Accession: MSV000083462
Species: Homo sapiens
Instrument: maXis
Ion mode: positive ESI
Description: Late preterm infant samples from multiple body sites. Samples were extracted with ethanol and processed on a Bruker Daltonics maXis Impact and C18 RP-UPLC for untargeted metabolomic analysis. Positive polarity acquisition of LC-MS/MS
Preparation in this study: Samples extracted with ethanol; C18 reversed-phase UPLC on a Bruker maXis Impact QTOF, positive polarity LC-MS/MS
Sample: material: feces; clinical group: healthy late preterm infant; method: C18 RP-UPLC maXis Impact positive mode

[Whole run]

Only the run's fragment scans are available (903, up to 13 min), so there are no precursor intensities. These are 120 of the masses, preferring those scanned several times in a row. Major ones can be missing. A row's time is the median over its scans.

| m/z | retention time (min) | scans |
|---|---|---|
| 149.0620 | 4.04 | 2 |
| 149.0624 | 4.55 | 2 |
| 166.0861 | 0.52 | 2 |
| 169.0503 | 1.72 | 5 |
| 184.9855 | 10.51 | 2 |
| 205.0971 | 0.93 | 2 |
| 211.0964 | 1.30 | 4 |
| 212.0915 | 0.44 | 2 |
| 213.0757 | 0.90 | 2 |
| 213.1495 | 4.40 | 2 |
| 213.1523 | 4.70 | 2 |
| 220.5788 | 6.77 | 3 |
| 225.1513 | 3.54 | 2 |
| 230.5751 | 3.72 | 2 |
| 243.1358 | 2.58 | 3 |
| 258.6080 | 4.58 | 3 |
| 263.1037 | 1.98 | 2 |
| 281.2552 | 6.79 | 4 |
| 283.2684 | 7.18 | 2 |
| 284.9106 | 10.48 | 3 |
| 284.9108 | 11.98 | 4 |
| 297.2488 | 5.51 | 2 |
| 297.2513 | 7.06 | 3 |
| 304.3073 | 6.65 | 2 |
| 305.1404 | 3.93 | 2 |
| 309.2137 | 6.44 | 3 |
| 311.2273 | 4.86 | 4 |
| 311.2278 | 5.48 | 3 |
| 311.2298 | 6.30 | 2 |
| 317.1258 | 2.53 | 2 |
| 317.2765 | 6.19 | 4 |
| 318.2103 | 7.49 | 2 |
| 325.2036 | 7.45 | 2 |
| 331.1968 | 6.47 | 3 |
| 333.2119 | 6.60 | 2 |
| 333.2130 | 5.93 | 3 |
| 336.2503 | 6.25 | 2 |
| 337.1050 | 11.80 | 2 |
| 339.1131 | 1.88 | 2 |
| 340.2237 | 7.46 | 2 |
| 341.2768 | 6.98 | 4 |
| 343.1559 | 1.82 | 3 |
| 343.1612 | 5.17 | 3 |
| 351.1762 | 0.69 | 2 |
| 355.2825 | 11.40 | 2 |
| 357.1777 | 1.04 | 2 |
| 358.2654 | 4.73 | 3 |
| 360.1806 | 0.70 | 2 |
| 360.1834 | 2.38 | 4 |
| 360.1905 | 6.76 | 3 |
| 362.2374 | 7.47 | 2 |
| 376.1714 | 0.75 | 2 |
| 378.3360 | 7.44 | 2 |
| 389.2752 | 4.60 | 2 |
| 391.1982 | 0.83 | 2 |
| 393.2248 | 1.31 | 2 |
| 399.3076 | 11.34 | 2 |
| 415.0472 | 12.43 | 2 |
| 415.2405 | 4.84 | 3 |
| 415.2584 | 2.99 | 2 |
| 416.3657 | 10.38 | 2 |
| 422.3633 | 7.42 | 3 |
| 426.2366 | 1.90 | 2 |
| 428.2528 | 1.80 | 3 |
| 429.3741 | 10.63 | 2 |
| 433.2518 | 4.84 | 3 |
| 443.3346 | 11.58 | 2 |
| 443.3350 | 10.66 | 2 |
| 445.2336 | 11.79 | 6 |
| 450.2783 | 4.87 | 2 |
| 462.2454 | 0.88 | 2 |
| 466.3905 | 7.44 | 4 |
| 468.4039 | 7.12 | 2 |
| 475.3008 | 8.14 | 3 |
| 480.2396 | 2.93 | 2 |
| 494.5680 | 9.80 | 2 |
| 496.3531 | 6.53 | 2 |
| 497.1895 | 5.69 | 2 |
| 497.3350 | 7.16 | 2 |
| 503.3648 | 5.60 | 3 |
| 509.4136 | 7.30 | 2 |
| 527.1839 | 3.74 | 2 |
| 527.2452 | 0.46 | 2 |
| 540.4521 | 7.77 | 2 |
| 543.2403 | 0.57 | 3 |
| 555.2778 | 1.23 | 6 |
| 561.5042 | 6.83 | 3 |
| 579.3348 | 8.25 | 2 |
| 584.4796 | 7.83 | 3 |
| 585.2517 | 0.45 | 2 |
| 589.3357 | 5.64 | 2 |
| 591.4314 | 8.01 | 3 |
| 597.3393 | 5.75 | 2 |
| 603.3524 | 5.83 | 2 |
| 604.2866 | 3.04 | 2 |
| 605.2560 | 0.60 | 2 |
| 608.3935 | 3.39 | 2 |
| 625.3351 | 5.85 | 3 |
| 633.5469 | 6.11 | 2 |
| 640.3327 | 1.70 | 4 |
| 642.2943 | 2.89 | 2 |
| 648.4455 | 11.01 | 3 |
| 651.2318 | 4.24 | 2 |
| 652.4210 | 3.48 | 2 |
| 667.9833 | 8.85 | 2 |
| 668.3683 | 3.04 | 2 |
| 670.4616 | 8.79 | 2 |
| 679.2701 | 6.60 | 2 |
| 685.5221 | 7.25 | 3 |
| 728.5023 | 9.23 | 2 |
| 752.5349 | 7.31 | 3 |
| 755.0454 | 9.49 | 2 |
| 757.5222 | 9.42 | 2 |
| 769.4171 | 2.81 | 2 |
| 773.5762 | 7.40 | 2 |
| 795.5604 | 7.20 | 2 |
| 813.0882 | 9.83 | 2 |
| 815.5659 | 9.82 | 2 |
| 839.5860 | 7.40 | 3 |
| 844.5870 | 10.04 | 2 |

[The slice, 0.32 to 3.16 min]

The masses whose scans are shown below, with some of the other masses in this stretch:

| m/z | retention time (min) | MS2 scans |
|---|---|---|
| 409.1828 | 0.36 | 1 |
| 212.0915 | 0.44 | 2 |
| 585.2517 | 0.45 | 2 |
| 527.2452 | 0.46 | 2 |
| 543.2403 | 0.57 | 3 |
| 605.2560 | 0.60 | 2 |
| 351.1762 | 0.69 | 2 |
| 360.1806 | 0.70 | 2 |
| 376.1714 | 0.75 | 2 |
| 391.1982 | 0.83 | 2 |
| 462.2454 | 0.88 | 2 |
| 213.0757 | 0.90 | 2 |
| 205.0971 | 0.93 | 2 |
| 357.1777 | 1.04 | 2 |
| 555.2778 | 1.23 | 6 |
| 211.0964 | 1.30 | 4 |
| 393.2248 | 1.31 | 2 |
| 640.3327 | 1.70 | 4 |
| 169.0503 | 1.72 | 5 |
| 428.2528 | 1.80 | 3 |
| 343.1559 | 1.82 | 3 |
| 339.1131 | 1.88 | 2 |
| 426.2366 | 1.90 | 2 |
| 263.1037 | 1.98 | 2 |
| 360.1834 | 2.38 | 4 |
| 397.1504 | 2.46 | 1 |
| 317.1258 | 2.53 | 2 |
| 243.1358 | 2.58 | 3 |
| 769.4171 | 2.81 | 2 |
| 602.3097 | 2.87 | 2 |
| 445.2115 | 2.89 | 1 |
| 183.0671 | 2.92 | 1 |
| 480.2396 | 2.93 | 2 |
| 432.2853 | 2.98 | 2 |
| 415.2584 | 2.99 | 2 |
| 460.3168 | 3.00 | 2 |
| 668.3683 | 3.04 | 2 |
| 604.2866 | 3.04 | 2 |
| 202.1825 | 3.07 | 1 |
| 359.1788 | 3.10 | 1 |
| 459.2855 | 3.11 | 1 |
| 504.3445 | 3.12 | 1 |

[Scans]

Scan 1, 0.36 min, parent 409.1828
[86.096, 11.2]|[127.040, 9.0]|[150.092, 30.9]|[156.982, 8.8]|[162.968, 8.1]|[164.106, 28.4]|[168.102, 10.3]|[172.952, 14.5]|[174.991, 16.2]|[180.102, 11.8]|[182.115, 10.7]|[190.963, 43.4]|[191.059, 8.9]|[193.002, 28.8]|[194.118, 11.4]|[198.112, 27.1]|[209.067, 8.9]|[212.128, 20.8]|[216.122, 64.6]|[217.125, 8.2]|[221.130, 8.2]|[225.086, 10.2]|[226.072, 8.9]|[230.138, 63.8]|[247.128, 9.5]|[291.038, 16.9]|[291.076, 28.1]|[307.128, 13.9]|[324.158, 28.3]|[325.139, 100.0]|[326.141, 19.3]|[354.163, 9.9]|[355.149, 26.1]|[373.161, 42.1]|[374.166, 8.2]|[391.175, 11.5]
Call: C16H29N2O10+; most likely C16H28N2O10 as [M+H]+. No structure assigned. (p = 0.89). Class: Carboxylic acids and derivatives. A better scan would help confirm this.
Peaks: m/z 391.175 C16H27N2O9+ (H2O lost); m/z 373.161 C16H25N2O8+ (2 H2O lost); m/z 355.149 C16H23N2O7+ (3 H2O lost); m/z 325.139 C15H21N2O6+; m/z 307.128 C15H19N2O5+; m/z 247.128 C10H19N2O5+ (C6H10O5 lost); m/z 230.138 C11H20NO4+ (C5H9NO6 lost); m/z 221.130 C12H17N2O2+; m/z 216.122 C10H18NO4+ (C6H11NO6 lost); m/z 212.128 C11H18NO3+ (C5H11NO7 lost); m/z 209.067 C7H13O7+; m/z 198.112 C10H16NO3+; m/z 194.118 C11H16NO2+; m/z 180.102 C10H14NO2+; m/z 168.102 C9H14NO2+; m/z 164.106 C10H14NO+; m/z 150.092 C9H12NO+; m/z 127.040 C6H7O3+; m/z 86.096 C5H12N+

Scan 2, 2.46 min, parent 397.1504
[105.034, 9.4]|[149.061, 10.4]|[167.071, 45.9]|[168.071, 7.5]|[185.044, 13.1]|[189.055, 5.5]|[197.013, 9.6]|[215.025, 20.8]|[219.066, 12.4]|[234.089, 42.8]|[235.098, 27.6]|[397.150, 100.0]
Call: C17H26NaO9+; most likely C17H26O9 as [M+Na]+. No structure assigned. A better scan would help confirm this. (p = 0.91).
Possible structures for C17H26O9 [M+Na]+ (probability): Dihydrosyringin, COc1cc(CCCO)cc(OC)c1OC1OC(CO)C(O)C(O)C1O: 30%; something else: 70%
Peaks: m/z 397.150 C17H26NaO9+ (precursor); m/z 235.098 C13H15O4+; m/z 219.066 C10H12NaO4+ (C7H14O5 lost); m/z 189.055 C11H9O3+; m/z 167.071 C9H11O3+; m/z 149.061 C9H9O2+; m/z 105.034 C7H5O+

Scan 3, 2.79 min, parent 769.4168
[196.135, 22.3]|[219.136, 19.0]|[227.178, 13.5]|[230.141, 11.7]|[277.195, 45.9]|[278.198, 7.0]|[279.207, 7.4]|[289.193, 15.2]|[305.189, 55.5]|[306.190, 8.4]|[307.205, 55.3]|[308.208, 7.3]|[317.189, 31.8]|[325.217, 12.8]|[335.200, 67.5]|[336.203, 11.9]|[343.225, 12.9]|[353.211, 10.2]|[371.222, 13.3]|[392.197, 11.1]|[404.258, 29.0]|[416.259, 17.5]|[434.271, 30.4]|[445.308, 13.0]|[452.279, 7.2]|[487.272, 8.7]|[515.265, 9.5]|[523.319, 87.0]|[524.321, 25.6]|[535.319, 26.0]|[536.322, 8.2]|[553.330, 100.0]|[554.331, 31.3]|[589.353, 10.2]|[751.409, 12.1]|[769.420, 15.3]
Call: Precursor loses H2O to 751.409, C6H12O6 to 589.353, C12H20O10 to 445.308. No formula scored well. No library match.

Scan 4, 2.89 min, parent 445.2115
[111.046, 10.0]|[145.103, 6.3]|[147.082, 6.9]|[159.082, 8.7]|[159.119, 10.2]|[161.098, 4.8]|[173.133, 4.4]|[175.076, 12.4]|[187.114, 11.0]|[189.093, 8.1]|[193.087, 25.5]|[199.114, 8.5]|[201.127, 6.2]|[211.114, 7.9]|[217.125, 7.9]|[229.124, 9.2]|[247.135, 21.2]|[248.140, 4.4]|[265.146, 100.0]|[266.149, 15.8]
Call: [M+H]+ of C21H32O10; a weak lead is dihydrophaseic acid 4-O-glucoside, CC(C=CC1(O)C2(C)COC1(C)CC(OC1OC(CO)C(O)C(O)C1O)C2)=CC(=O)O or something close to it. (p = 0.69). Class: Prenol lipids.
Peaks: m/z 265.146 C15H21O4+ (C6H12O6 lost); m/z 247.135 C15H19O3+ (C6H14O7 lost); m/z 229.124 C15H17O2+; m/z 217.125 C14H17O2+; m/z 211.114 C15H15O+; m/z 201.127 C14H17O+; m/z 199.114 C14H15O+; m/z 193.087 C11H13O3+; m/z 189.093 C12H13O2+; m/z 187.114 C13H15O+; m/z 175.076 C11H11O2+; m/z 173.133 C13H17+; m/z 161.098 C11H13O+; m/z 159.119 C12H15+; m/z 159.082 C11H11O+; m/z 147.082 C10H11O+; m/z 145.103 C11H13+; m/z 111.046 C6H7O2+

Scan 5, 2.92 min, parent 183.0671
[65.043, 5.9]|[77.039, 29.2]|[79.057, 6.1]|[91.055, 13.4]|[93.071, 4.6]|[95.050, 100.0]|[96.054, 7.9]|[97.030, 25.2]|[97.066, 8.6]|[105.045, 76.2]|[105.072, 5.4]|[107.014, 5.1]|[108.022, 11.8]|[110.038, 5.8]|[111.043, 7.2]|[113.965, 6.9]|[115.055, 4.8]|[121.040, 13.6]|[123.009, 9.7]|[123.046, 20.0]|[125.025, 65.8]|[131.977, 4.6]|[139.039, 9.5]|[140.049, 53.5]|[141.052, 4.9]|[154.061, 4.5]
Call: [M+H]+ of C9H10O4; a weak lead is Syringaldehyde, COc1cc(C=O)cc(OC)c1O or something close to it. (p = 0.61). Class: Phenols.
Possible structures for C9H10O4 [M+H]+ (probability): Syringaldehyde, COc1cc(C=O)cc(OC)c1O: 37%; something else: 63%
Peaks: m/z 139.039 C7H7O3+ (C2H4O lost); m/z 125.025 C6H5O3+ (C3H6O lost); m/z 111.043 C6H7O2+ (C3H4O2 lost); m/z 105.072 C8H9+ (CH2O4 lost); m/z 97.066 C6H9O+ (C3H2O3 lost); m/z 97.030 C5H5O2+ (C4H6O2 lost); m/z 95.050 C6H7O+ (C3H4O3 lost); m/z 93.071 C7H9+ (C2H2O4 lost); m/z 91.055 C7H7+ (C2H4O4 lost); m/z 77.039 C6H5+ (C3H6O4 lost)

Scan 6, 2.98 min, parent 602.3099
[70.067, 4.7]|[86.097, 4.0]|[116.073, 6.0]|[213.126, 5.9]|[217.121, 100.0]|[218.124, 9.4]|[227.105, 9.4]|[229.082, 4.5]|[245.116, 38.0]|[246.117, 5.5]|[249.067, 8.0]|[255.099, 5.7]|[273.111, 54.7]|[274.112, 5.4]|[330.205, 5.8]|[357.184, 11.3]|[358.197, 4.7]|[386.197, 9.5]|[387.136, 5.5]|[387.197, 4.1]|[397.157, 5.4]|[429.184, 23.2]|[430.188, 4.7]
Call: C26H44N5O11+; most likely C26H43N5O11 as [M+H]+. No structure assigned. A better scan would help confirm this. (p = 0.81).
Peaks: m/z 386.197 C17H28N3O7+; m/z 357.184 C13H29N2O9+; m/z 229.082 C9H13N2O5+; m/z 86.097 C5H12N+; m/z 70.067 C4H8N+

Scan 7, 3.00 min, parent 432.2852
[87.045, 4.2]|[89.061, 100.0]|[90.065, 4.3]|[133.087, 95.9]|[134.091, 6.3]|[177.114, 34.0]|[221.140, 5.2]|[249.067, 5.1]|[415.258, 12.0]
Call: [M+NH4]+ of C18H38O10, probably Nonaethylene glycol, OCCOCCOCCOCCOCCOCCOCCOCCOCCO. (p = 0.87). Class: Organooxygen compounds.
Possible structures for C18H38O10 [M+NH4]+ (probability): Nonaethylene glycol, OCCOCCOCCOCCOCCOCCOCCOCCOCCO: 87%; something else: 13%
Peaks: m/z 415.258 C18H39O10+ (NH3 lost); m/z 221.140 C10H21O5+ (*CCOCCOCCOCCOCCO); m/z 177.114 C8H17O4+ (*CCOCCOCCOCCO); m/z 133.087 C6H13O3+ (*CCOCCOCCO); m/z 89.061 C4H9O2+ (*CCOCCO); m/z 87.045 C4H7O2+

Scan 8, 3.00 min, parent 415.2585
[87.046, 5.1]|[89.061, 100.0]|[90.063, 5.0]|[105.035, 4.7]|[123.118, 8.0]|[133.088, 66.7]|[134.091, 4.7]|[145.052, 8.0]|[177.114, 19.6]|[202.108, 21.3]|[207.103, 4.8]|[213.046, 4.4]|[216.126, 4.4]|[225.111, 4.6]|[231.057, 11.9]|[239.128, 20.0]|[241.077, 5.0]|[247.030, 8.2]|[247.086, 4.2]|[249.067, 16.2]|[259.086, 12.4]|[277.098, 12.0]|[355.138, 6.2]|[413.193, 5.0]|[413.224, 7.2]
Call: Elutes with scan 7, and the two masses fit one molecule, C18H38O10, as [M+NH4]+ there and [M+H]+ here. [M+H]+ of C18H38O10, probably Nonaethylene glycol, OCCOCCOCCOCCOCCOCCOCCOCCOCCO. (p = 0.76). Class: Organooxygen compounds.
Possible structures for C18H38O10 [M+H]+ (probability): Nonaethylene glycol, OCCOCCOCCOCCOCCOCCOCCOCCOCCO: 76%; something else: 24%
Peaks: m/z 225.111 C12H17O4+; m/z 207.103 C12H15O3+; m/z 177.114 C8H17O4+ (*CCOCCOCCOCCO); m/z 133.088 C6H13O3+ (*CCOCCOCCO); m/z 123.118 C9H15+; m/z 105.035 C7H5O+; m/z 89.061 C4H9O2+ (*CCOCCO); m/z 87.046 C4H7O2+

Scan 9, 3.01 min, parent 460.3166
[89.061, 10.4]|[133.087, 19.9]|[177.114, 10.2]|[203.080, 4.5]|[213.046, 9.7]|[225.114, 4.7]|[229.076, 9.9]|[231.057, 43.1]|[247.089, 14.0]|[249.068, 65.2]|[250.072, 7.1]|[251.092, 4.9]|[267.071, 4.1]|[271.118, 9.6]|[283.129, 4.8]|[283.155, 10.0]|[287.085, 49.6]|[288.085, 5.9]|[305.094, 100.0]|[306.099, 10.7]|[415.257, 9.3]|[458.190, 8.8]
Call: Ion formula probably C20H46NO10+. A better scan would help confirm this. Some main peaks are unassigned, so the spectrum may be mixed.

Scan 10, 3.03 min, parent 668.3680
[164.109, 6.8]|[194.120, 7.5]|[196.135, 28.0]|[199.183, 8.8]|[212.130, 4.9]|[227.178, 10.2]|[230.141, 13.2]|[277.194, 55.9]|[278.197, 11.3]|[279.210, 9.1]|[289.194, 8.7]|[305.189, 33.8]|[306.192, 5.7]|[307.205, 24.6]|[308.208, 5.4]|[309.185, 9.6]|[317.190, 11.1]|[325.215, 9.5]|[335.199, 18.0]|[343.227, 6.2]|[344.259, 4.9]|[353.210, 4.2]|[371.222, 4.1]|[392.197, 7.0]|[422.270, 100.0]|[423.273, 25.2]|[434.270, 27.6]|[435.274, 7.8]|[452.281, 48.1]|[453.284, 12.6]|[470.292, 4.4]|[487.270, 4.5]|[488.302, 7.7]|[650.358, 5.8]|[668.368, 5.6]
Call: Tentative formulas, best first: C34H54NO12+ 0.55; C40H50N3O6+ 0.11. If C34H54NO12+: fragments: 650.358 C34H52NO11+, 452.281 C21H42NO9+, 371.222 C23H31O4+, 353.210 C23H29O3+, 344.259 C22H34NO2+, 343.227 C22H31O3+, 335.199 C23H27O2+, 325.215 C22H29O2+, 317.190 C23H25O+, 309.185 C21H25O2+, 307.205 C22H27O+, 305.189 C22H25O+, 289.194 C22H25+, 279.210 C21H27+, 277.194 C21H25+, 230.141 C11H20NO4+, 227.178 C17H23+, 212.130 C11H18NO3+, 196.135 C11H18NO2+, 194.120 C11H16NO2+, 164.109 C10H14NO+. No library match.

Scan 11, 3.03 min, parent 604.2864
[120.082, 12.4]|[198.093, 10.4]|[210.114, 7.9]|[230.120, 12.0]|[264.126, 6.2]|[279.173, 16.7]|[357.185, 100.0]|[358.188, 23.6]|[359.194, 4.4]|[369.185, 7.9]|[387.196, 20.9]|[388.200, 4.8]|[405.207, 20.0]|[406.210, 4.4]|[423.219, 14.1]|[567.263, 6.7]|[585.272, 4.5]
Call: Tentative formulas, best first: C35H42NO8+ 0.26; C30H42N3O10+ 0.19. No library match.

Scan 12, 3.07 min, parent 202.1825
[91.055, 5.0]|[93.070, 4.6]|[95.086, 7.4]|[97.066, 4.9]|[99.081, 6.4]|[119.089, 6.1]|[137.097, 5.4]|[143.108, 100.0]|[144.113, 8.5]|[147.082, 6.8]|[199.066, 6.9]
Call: C11H24NO2+; most likely C11H24NO2 as [M]+. No structure assigned. (p = 0.89). Class: Organonitrogen compounds.
Possible structures for C11H24NO2 [M]+ (probability): Hexanoylcholine, CCCCCC(=O)OCC[N+](C)(C)C: 51%; something else: 49%
Peaks: m/z 143.108 C8H15O2+ (C3H9N lost); m/z 99.081 C6H11O+ (C5H13NO lost); m/z 97.066 C6H9O+; m/z 95.086 C7H11+; m/z 93.070 C7H9+; m/z 91.055 C7H7+

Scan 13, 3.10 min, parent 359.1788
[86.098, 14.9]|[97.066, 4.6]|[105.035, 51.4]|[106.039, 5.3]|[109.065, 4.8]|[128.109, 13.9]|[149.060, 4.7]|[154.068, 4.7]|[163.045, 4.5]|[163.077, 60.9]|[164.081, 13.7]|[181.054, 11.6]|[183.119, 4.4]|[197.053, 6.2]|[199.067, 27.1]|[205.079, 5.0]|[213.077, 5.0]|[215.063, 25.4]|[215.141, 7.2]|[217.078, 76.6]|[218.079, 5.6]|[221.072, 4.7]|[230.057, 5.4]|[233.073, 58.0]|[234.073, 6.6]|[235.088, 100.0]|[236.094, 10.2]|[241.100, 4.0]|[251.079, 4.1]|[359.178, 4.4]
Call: Tentative formulas, best first: C14H28N2NaO7+ 0.73. Top candidate: [M+Na]+ of C14H28N2O7. If C14H28N2NaO7+: fragment formulas: 235.088 C6H16N2NaO6+, 233.073 C6H14N2NaO6+, 217.078 C6H14N2NaO5+, 215.063 C6H12N2NaO5+, 205.079 C5H14N2NaO5+, 197.053 C6H10N2NaO4+, 183.119 C14H15+, 163.077 C10H11O2+, 149.060 C9H9O2+, 128.109 C7H14NO+, 109.065 C7H9O+, 105.035 C7H5O+, 97.066 C6H9O+, 86.098 C5H12N+. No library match.

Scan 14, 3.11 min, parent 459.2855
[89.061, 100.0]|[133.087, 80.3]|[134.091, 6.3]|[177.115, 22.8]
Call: [M+H]+ of C20H42O11, probably decaethylene glycol, OCCOCCOCCOCCOCCOCCOCCOCCOCCOCCO. (p = 0.90). Class: Organooxygen compounds.
Possible structures for C20H42O11 [M+H]+ (probability): decaethylene glycol, OCCOCCOCCOCCOCCOCCOCCOCCOCCOCCO: 90%; something else: 10%
Peaks: m/z 177.115 C8H17O4+ (*CCOCCOCCOCCO); m/z 133.087 C6H13O3+ (*CCOCCOCCO); m/z 89.061 C4H9O2+ (*CCOCCO)

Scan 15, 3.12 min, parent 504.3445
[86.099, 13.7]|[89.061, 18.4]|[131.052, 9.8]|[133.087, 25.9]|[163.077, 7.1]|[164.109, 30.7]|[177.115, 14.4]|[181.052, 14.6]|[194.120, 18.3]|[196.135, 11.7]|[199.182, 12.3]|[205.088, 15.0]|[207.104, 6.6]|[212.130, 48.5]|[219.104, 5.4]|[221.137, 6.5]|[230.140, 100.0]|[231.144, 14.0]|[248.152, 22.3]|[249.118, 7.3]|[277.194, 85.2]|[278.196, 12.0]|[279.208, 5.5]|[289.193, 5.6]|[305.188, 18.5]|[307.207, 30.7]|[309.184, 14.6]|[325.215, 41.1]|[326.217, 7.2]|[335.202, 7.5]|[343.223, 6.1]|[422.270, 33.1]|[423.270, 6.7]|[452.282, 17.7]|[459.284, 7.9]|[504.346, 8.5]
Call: Ion formula probably C22H50NO11+. (p = 0.84). Class: Organooxygen compounds. A better scan would help confirm this.
Peaks: m/z 459.284 C20H43O11+ (C2H7N lost); m/z 452.282 C21H42NO9+; m/z 277.194 C21H25+; m/z 248.152 C11H22NO5+; m/z 230.140 C11H20NO4+; m/z 221.137 C10H21O5+; m/z 219.104 C13H15O3+; m/z 212.130 C11H18NO3+; m/z 207.104 C12H15O3+; m/z 205.088 C12H13O3+; m/z 196.135 C11H18NO2+; m/z 194.120 C11H16NO2+; m/z 181.052 C9H9O4+; m/z 164.109 C10H14NO+; m/z 163.077 C10H11O2+; m/z 133.087 C6H13O3+; m/z 89.061 C4H9O2+

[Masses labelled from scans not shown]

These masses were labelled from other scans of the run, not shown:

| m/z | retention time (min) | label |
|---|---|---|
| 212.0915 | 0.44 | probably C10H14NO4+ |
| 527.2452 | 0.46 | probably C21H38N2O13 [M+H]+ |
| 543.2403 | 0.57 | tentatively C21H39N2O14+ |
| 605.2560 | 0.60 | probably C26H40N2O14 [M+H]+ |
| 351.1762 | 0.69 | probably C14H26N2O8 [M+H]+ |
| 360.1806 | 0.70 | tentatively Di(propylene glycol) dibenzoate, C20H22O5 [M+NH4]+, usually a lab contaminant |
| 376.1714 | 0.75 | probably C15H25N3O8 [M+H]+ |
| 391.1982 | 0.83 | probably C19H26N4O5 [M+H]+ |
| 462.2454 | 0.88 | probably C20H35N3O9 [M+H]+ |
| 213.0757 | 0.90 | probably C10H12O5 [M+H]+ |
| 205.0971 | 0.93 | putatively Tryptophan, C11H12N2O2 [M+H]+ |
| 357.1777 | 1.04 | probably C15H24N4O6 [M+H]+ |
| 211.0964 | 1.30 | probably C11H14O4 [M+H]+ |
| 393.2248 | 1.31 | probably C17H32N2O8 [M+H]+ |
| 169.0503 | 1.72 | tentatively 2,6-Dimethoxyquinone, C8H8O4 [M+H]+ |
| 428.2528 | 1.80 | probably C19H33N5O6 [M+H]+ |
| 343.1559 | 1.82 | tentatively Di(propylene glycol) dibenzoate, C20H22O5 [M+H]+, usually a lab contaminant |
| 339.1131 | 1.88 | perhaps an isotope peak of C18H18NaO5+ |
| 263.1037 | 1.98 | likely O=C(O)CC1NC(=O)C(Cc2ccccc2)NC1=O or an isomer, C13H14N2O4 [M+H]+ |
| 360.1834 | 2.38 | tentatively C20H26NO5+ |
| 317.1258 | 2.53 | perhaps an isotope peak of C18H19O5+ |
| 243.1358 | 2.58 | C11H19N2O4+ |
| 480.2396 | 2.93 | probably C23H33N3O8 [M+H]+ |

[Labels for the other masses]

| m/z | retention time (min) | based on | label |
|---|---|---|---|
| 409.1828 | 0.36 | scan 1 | probably C16H28N2O10 [M+H]+ |
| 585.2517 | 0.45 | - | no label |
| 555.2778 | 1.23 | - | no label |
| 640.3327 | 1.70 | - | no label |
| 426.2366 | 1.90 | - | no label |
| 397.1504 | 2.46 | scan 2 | probably C17H26O9 [M+Na]+ |
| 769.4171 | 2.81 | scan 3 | no label |
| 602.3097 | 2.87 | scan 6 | probably C26H43N5O11 [M+H]+ |
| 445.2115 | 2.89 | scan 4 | tentatively dihydrophaseic acid 4-O-glucoside or an isomer, C21H32O10 [M+H]+ |
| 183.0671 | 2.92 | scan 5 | tentatively Syringaldehyde or an isomer, C9H10O4 [M+H]+ |
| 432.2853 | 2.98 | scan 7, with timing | probably [M+NH4]+ of the molecule that gives 415.2584 (likely Nonaethylene glycol), usually a lab contaminant |
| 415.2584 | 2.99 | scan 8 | likely Nonaethylene glycol, C18H38O10 [M+H]+, usually a lab contaminant |
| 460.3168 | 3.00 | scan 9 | tentatively C20H46NO10+ (the spectrum may be mixed) |
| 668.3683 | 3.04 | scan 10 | no label |
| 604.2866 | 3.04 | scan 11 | no label |
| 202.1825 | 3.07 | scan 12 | probably C11H24NO2 [M]+ |
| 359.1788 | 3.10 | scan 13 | no label |
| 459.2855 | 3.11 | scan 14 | likely decaethylene glycol, C20H42O11 [M+H]+, usually a lab contaminant |
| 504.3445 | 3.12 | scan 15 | tentatively C22H50NO11+ |

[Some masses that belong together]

- At 2.99 min, 2 masses probably come from one molecule, likely Nonaethylene glycol (C18H38O10), usually a lab contaminant: 415.2584 [M+H]+ and 432.2853 [M+NH4]+.